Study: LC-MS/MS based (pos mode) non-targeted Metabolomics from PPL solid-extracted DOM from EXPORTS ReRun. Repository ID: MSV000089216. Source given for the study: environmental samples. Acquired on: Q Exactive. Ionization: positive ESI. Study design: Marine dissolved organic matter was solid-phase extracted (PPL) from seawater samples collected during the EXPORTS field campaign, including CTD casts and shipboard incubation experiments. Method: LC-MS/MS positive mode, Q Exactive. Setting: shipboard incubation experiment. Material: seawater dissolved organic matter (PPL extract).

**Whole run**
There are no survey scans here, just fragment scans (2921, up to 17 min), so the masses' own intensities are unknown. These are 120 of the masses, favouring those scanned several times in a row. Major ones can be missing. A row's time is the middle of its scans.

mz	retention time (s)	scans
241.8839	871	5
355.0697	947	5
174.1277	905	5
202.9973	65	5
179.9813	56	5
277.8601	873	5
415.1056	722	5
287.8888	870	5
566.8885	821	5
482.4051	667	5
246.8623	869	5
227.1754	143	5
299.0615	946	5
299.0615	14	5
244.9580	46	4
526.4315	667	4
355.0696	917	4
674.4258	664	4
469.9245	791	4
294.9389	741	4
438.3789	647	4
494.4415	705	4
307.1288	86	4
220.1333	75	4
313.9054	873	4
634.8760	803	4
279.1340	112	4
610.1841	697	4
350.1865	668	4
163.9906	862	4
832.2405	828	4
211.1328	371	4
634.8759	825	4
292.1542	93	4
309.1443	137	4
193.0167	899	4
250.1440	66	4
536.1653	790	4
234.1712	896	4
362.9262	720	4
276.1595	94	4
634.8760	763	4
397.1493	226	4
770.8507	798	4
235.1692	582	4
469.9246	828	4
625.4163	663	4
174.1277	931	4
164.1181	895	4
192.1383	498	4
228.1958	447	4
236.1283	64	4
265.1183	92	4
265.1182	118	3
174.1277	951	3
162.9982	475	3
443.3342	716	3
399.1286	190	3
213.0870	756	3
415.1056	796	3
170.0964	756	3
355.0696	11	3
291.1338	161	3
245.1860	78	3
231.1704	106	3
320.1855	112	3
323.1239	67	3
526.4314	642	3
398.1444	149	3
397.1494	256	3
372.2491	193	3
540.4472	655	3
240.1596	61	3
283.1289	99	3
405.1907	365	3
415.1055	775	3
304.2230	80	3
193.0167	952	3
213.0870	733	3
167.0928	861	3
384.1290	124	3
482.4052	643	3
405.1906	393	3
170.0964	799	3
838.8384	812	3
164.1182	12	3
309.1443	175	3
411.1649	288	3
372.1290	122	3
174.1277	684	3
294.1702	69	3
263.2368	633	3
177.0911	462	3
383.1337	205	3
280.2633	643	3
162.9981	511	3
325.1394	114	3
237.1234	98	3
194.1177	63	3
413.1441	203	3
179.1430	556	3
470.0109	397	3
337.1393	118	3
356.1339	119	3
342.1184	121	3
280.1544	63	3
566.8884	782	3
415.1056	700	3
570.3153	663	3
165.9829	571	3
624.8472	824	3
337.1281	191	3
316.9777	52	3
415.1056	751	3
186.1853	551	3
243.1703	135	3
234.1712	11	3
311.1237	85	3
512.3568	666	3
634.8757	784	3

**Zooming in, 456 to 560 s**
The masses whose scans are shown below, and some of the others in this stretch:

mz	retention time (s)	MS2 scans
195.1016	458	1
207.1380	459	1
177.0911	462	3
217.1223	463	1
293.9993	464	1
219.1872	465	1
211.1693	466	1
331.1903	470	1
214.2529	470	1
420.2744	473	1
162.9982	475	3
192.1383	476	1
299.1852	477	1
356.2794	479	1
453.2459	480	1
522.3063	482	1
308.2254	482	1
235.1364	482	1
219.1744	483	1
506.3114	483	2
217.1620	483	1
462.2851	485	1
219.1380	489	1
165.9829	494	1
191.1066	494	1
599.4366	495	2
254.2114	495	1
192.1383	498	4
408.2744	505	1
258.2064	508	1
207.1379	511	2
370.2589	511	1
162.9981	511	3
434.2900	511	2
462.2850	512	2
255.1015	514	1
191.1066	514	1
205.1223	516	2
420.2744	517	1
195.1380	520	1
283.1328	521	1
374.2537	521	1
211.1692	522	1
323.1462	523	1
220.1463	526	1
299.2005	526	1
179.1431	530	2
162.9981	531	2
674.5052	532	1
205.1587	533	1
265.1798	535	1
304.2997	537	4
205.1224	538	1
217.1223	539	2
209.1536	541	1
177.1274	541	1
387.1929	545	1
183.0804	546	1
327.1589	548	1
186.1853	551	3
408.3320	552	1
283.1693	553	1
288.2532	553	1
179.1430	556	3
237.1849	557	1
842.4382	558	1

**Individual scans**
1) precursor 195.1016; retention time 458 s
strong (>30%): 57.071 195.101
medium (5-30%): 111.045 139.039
Likely formula C11H14O3 ([M+H]+, ion C11H15O3+).
Peak formulas, by exact mass:
57.071 C4H9+ loss of C7H6O3
111.045 C6H7O2+ loss of C5H8O
139.039 C7H7O3+ loss of C4H8
195.101 precursor

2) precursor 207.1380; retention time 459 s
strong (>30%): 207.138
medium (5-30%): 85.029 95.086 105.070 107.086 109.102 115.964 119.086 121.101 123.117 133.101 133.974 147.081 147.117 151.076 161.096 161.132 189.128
Ion formula C13H19O2+; adduct and structure open.
Peak formulas, by exact mass:
85.029 C4H5O2+ loss of C9H14
95.086 C7H11+ loss of C6H8O2
105.070 C8H9+ loss of C5H10O2
107.086 C8H11+ loss of C5H8O2
109.102 C8H13+ loss of C5H6O2
119.086 C9H11+ loss of C4H8O2
121.101 C9H13+ loss of C4H6O2
123.117 C9H15+ loss of C4H4O2
133.101 C10H13+ loss of C3H6O2
147.081 C10H11O+ loss of C3H8O
147.117 C11H15+ loss of C2H4O2
151.076 C9H11O2+ loss of C4H8
161.096 C11H13O+ loss of C2H6O
161.132 C12H17+ loss of CH2O2
189.128 C13H17O+ loss of H2O
207.138 precursor

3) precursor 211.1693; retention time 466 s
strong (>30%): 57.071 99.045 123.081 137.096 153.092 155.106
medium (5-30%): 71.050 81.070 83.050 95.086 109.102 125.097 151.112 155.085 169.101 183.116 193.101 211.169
Likely formula C13H22O2 ([M+H]+, ion C13H23O2+).
Peak formulas, by exact mass:
57.071 C4H9+ loss of C9H14O2
71.050 C4H7O+ loss of C9H16O
81.070 C6H9+ loss of C7H14O2
83.050 C5H7O+ loss of C8H16O
95.086 C7H11+ loss of C6H12O2
99.045 C5H7O2+ loss of C8H16
109.102 C8H13+ loss of C5H10O2
123.081 C8H11O+ loss of C5H12O
125.097 C8H13O+ loss of C5H10O
137.096 C9H13O+ loss of C4H10O
151.112 C10H15O+ loss of C3H8O
153.092 C9H13O2+ loss of C4H10
155.106 C9H15O2+ loss of C4H8
211.169 precursor

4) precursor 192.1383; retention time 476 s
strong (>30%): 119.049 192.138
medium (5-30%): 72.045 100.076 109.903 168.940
Ion formula C12H18NO+; adduct and structure open. Likely class: Benzene and substituted derivatives.
Peak formulas, by exact mass:
72.045 C3H6NO+ loss of C9H12
100.076 C5H10NO+ loss of C7H8
119.049 C8H7O+ loss of C4H11N
192.138 precursor

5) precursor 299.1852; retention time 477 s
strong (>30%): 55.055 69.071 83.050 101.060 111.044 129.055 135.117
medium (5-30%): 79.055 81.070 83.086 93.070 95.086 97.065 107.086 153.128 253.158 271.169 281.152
Ion formula C16H27O5+; adduct and structure open.
Peak formulas, by exact mass:
55.055 C4H7+
69.071 C5H9+
79.055 C6H7+
81.070 C6H9+
83.050 C5H7O+
83.086 C6H11+
93.070 C7H9+
95.086 C7H11+
97.065 C6H9O+
101.060 C5H9O2+ loss of C11H18O3
107.086 C8H11+ loss of C8H16O5
111.044 C6H7O2+ loss of C10H20O3
129.055 C6H9O3+ loss of C10H18O2
135.117 C10H15+ loss of C6H12O5
153.128 C10H17O+ loss of C6H10O4

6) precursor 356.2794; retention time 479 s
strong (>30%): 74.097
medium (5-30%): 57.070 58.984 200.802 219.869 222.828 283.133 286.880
Ion formula C20H38NO4+; adduct and structure open.
Peak formulas, by exact mass:
57.070 C4H9+

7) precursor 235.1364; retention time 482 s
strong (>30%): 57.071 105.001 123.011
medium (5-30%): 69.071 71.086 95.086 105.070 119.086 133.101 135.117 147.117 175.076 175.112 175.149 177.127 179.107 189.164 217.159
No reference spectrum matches. No formula scored well. Small ions: 71.086 C5H11+.

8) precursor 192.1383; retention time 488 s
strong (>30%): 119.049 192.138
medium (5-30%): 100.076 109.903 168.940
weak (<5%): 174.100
Ion formula C12H18NO+; adduct and structure open. Likely class: Benzene and substituted derivatives.
Peak formulas, by exact mass:
100.076 C5H10NO+ loss of C7H8
119.049 C8H7O+ loss of C4H11N
192.138 precursor

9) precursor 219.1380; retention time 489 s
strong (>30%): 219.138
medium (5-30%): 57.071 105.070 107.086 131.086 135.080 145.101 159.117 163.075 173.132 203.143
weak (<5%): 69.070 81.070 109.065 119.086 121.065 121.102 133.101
Ion formula C14H19O2+; adduct and structure open.
Peak formulas, by exact mass:
57.071 C4H9+ loss of C10H10O2
69.070 C5H9+ loss of C9H10O2
81.070 C6H9+ loss of C8H10O2
105.070 C8H9+ loss of C6H10O2
107.086 C8H11+ loss of C6H8O2
109.065 C7H9O+ loss of C7H10O
119.086 C9H11+ loss of C5H8O2
121.065 C8H9O+ loss of C6H10O
121.102 C9H13+ loss of C5H6O2
131.086 C10H11+ loss of C4H8O2
133.101 C10H13+ loss of C4H6O2
135.080 C9H11O+ loss of C5H8O
145.101 C11H13+ loss of C3H6O2
159.117 C12H15+ loss of C2H4O2
163.075 C10H11O2+ loss of C4H8
173.132 C13H17+ loss of CH2O2
219.138 precursor

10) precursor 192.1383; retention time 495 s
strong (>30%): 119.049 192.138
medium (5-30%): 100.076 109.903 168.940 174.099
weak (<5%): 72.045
Ion formula C12H18NO+; adduct and structure open. Likely class: Benzene and substituted derivatives.
Peak formulas, by exact mass:
72.045 C3H6NO+ loss of C9H12
100.076 C5H10NO+ loss of C7H8
119.049 C8H7O+ loss of C4H11N
192.138 precursor

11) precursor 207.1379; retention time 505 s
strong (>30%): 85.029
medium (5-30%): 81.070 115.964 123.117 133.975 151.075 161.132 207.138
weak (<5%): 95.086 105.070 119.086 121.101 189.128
Ion formula C13H19O2+; adduct and structure open.
Peak formulas, by exact mass:
81.070 C6H9+ loss of C7H10O2
85.029 C4H5O2+ loss of C9H14
95.086 C7H11+ loss of C6H8O2
105.070 C8H9+ loss of C5H10O2
119.086 C9H11+ loss of C4H8O2
121.101 C9H13+ loss of C4H6O2
123.117 C9H15+ loss of C4H4O2
151.075 C9H11O2+ loss of C4H8
161.132 C12H17+ loss of CH2O2
189.128 C13H17O+ loss of H2O
207.138 precursor

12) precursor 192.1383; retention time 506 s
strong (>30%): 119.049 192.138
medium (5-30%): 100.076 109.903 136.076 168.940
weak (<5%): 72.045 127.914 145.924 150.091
Ion formula C12H18NO+; adduct and structure open. Likely class: Benzene and substituted derivatives.
Peak formulas, by exact mass:
72.045 C3H6NO+ loss of C9H12
100.076 C5H10NO+ loss of C7H8
119.049 C8H7O+ loss of C4H11N
136.076 C8H10NO+ loss of C4H8
150.091 C9H12NO+ loss of C3H6
192.138 precursor

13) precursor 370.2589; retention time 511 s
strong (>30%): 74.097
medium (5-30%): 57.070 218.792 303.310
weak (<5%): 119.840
Ion formula C20H36NO5+; adduct and structure open. A better scan would help confirm this.
Peak formulas, by exact mass:
57.070 C4H9+
74.097 C4H12N+

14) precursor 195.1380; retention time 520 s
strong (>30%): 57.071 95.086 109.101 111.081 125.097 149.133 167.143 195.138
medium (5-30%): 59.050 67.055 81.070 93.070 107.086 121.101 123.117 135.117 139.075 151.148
Ion formula C12H19O2+; adduct and structure open.
Peak formulas, by exact mass:
57.071 C4H9+ loss of C8H10O2
59.050 C3H7O+ loss of C9H12O
67.055 C5H7+ loss of C7H12O2
81.070 C6H9+ loss of C6H10O2
93.070 C7H9+ loss of C5H10O2
95.086 C7H11+ loss of C5H8O2
107.086 C8H11+ loss of C4H8O2
109.101 C8H13+ loss of C4H6O2
111.081 C7H11O+ loss of C5H8O
121.101 C9H13+ loss of C3H6O2
123.117 C9H15+ loss of C3H4O2
125.097 C8H13O+ loss of C4H6O
135.117 C10H15+ loss of C2H4O2
139.075 C8H11O2+ loss of C4H8
149.133 C11H17+ loss of CH2O2
151.148 C11H19+ loss of CO2
167.143 C11H19O+ loss of CO
195.138 precursor

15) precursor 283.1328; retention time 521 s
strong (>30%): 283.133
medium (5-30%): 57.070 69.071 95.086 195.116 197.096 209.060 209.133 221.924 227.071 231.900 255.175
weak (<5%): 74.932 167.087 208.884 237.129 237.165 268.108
Ion formula C18H19O3+; adduct and structure open.
Peak formulas, by exact mass:
57.070 C4H9+
69.071 C5H9+
95.086 C7H11+ loss of C11H8O3
195.116 C15H15+ loss of C3H4O3
197.096 C14H13O+ loss of C4H6O2
209.060 C14H9O2+ loss of C4H10O
209.133 C16H17+ loss of C2H2O3
227.071 C14H11O3+ loss of C4H8
237.129 C17H17O+ loss of CH2O2
283.133 precursor

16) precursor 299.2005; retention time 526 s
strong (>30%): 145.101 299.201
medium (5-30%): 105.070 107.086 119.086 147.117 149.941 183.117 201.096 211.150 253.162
Ion formula C20H27O2+; adduct and structure open.
Peak formulas, by exact mass:
105.070 C8H9+ loss of C12H18O2
107.086 C8H11+ loss of C12H16O2
119.086 C9H11+ loss of C11H16O2
145.101 C11H13+ loss of C9H14O2
147.117 C11H15+ loss of C9H12O2
183.117 C14H15+ loss of C6H12O2
299.201 precursor

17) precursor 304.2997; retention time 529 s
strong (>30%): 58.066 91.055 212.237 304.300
[M]+ of C21H38N: Benzododecinium, CCCCCCCCCCCC[N+](C)(C)Cc1ccccc1, or an isomer much like it. Likely class: Benzene and substituted derivatives.
Peak formulas, by exact mass:
58.066 C3H8N+
91.055 C7H7+
212.237 C14H30N+ loss of C7H8
304.300 precursor

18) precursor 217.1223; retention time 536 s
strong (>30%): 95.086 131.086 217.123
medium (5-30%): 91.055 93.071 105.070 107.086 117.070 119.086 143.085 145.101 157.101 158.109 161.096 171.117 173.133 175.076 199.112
Ion formula C14H17O2+; adduct and structure open.
Peak formulas, by exact mass:
91.055 C7H7+ loss of C7H10O2
93.071 C7H9+ loss of C7H8O2
95.086 C7H11+ loss of C7H6O2
105.070 C8H9+ loss of C6H8O2
107.086 C8H11+ loss of C6H6O2
117.070 C9H9+ loss of C5H8O2
119.086 C9H11+ loss of C5H6O2
131.086 C10H11+ loss of C4H6O2
143.085 C11H11+ loss of C3H6O2
145.101 C11H13+ loss of C3H4O2
157.101 C12H13+ loss of C2H4O2
158.109 C12H14+•
161.096 C11H13O+ loss of C3H4O
171.117 C13H15+ loss of CH2O2
173.133 C13H17+ loss of CO2
175.076 C11H11O2+ loss of C3H6
199.112 C14H15O+ loss of H2O
217.123 precursor

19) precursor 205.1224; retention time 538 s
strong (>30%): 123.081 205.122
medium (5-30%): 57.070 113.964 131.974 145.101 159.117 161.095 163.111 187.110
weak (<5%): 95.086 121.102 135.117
Ion formula C13H17O2+; adduct and structure open.
Peak formulas, by exact mass:
57.070 C4H9+ loss of C9H8O2
95.086 C7H11+ loss of C6H6O2
121.102 C9H13+ loss of C4H4O2
123.081 C8H11O+ loss of C5H6O
135.117 C10H15+ loss of C3H2O2
145.101 C11H13+ loss of C2H4O2
159.117 C12H15+ loss of CH2O2
163.111 C11H15O+ loss of C2H2O
205.122 precursor

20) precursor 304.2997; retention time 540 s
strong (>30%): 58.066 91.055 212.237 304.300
[M]+ of C21H38N: Benzododecinium, CCCCCCCCCCCC[N+](C)(C)Cc1ccccc1, or an isomer much like it. Likely class: Benzene and substituted derivatives.
Peak formulas, by exact mass:
58.066 C3H8N+
91.055 C7H7+
212.237 C14H30N+ loss of C7H8
304.300 precursor

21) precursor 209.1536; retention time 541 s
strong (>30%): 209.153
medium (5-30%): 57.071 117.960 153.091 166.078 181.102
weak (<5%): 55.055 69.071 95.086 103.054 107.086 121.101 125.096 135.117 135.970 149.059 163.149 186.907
Ion formula C13H21O2+; adduct and structure open.
Peak formulas, by exact mass:
55.055 C4H7+ loss of C9H14O2
57.071 C4H9+ loss of C9H12O2
69.071 C5H9+ loss of C8H12O2
95.086 C7H11+ loss of C6H10O2
103.054 C8H7+
107.086 C8H11+ loss of C5H10O2
121.101 C9H13+ loss of C4H8O2
125.096 C8H13O+ loss of C5H8O
135.117 C10H15+ loss of C3H6O2
153.091 C9H13O2+ loss of C4H8
163.149 C12H19+ loss of CH2O2
209.153 precursor

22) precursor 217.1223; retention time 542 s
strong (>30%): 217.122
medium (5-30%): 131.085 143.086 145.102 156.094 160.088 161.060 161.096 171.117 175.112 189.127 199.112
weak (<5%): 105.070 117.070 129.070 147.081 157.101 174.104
Ion formula C14H17O2+; adduct and structure open.
Peak formulas, by exact mass:
105.070 C8H9+ loss of C6H8O2
117.070 C9H9+ loss of C5H8O2
129.070 C10H9+ loss of C4H8O2
131.085 C10H11+ loss of C4H6O2
143.086 C11H11+ loss of C3H6O2
145.102 C11H13+ loss of C3H4O2
147.081 C10H11O+ loss of C4H6O
156.094 C12H12+•
157.101 C12H13+ loss of C2H4O2
160.088 C11H12O+•
161.060 C10H9O2+ loss of C4H8
161.096 C11H13O+ loss of C3H4O
171.117 C13H15+ loss of CH2O2
174.104 C12H14O+•
175.112 C12H15O+ loss of C2H2O
189.127 C13H17O+ loss of CO
199.112 C14H15O+ loss of H2O
217.122 precursor

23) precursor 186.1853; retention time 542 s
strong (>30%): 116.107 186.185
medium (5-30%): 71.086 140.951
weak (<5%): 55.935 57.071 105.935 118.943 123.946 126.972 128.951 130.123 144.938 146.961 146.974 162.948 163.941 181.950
Likely formula C11H23NO ([M+H]+, ion C11H24NO+).
Peak formulas, by exact mass:
57.071 C4H9+ loss of C7H15NO
71.086 C5H11+ loss of C6H13NO
116.107 C6H14NO+ loss of C5H10
130.123 C7H16NO+ loss of C4H8
186.185 precursor

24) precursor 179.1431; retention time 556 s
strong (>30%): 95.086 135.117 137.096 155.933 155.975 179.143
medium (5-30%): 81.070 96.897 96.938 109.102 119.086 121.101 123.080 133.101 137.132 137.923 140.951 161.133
Likely formula C12H18O ([M+H]+, ion C12H19O+).
Peak formulas, by exact mass:
81.070 C6H9+ loss of C6H10O
95.086 C7H11+ loss of C5H8O
109.102 C8H13+ loss of C4H6O
119.086 C9H11+ loss of C3H8O
121.101 C9H13+ loss of C3H6O
123.080 C8H11O+ loss of C4H8
133.101 C10H13+ loss of C2H6O
135.117 C10H15+ loss of C2H4O
137.096 C9H13O+ loss of C3H6
137.132 C10H17+ loss of C2H2O
161.133 C12H17+ loss of H2O
179.143 precursor

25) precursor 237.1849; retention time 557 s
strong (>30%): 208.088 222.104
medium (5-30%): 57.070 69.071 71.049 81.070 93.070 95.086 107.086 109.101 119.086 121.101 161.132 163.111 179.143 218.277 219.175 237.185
Ion formula C15H25O2+; adduct and structure open.

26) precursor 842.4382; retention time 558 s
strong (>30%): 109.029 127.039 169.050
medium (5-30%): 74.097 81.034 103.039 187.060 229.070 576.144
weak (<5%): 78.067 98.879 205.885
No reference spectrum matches. No formula scored well. Small ions: 127.039 C6H7O3+, 109.029 C6H5O2+, 103.039 C4H7O3+, 81.034 C5H5O+, 74.097 C4H12N+.

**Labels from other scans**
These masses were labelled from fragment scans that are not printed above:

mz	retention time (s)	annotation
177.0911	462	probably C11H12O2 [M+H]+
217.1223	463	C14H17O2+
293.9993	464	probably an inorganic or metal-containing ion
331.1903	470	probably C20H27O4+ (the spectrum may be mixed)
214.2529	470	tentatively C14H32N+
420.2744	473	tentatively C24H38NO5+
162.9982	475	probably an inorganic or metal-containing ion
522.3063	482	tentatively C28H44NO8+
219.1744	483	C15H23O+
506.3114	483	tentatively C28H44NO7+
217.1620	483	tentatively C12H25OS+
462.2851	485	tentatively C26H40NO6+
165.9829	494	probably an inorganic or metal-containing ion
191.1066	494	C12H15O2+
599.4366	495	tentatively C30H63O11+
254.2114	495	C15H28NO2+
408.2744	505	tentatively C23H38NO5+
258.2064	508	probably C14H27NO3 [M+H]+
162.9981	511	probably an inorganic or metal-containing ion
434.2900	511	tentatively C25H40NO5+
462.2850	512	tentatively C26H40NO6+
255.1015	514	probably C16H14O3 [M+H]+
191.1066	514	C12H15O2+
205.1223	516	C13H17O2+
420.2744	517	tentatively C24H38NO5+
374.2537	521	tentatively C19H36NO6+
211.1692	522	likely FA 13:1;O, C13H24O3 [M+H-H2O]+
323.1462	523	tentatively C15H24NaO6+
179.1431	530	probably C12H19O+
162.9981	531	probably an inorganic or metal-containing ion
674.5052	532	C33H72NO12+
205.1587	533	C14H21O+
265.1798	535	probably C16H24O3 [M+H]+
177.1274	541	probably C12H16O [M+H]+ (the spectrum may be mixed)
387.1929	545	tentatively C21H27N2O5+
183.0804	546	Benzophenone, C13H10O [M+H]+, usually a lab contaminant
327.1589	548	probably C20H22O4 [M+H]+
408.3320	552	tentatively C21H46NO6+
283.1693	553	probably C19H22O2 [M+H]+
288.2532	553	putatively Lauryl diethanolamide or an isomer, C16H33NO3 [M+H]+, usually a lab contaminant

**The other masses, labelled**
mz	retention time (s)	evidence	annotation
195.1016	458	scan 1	probably C11H14O3 [M+H]+
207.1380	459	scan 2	C13H19O2+
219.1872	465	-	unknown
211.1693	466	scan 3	probably C13H22O2 [M+H]+
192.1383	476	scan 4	C12H18NO+
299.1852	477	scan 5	C16H27O5+
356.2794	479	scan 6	C20H38NO4+
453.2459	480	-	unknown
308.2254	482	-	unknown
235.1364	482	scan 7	unknown
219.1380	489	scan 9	C14H19O2+
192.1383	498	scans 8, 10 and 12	C12H18NO+
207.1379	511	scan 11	C13H19O2+
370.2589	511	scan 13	probably C20H36NO5+
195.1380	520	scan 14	C12H19O2+
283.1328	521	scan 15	C18H19O3+
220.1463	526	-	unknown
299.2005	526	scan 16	C20H27O2+
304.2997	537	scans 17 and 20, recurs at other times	Benzododecinium or an isomer, C21H38N [M]+, usually a lab contaminant (perhaps background, or a peak's tail)
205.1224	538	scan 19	C13H17O2+
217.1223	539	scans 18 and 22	C14H17O2+
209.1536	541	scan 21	C13H21O2+
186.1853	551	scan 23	probably C11H23NO [M+H]+
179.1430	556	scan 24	probably C12H18O [M+H]+
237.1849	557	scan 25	probably C15H25O2+
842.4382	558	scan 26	unknown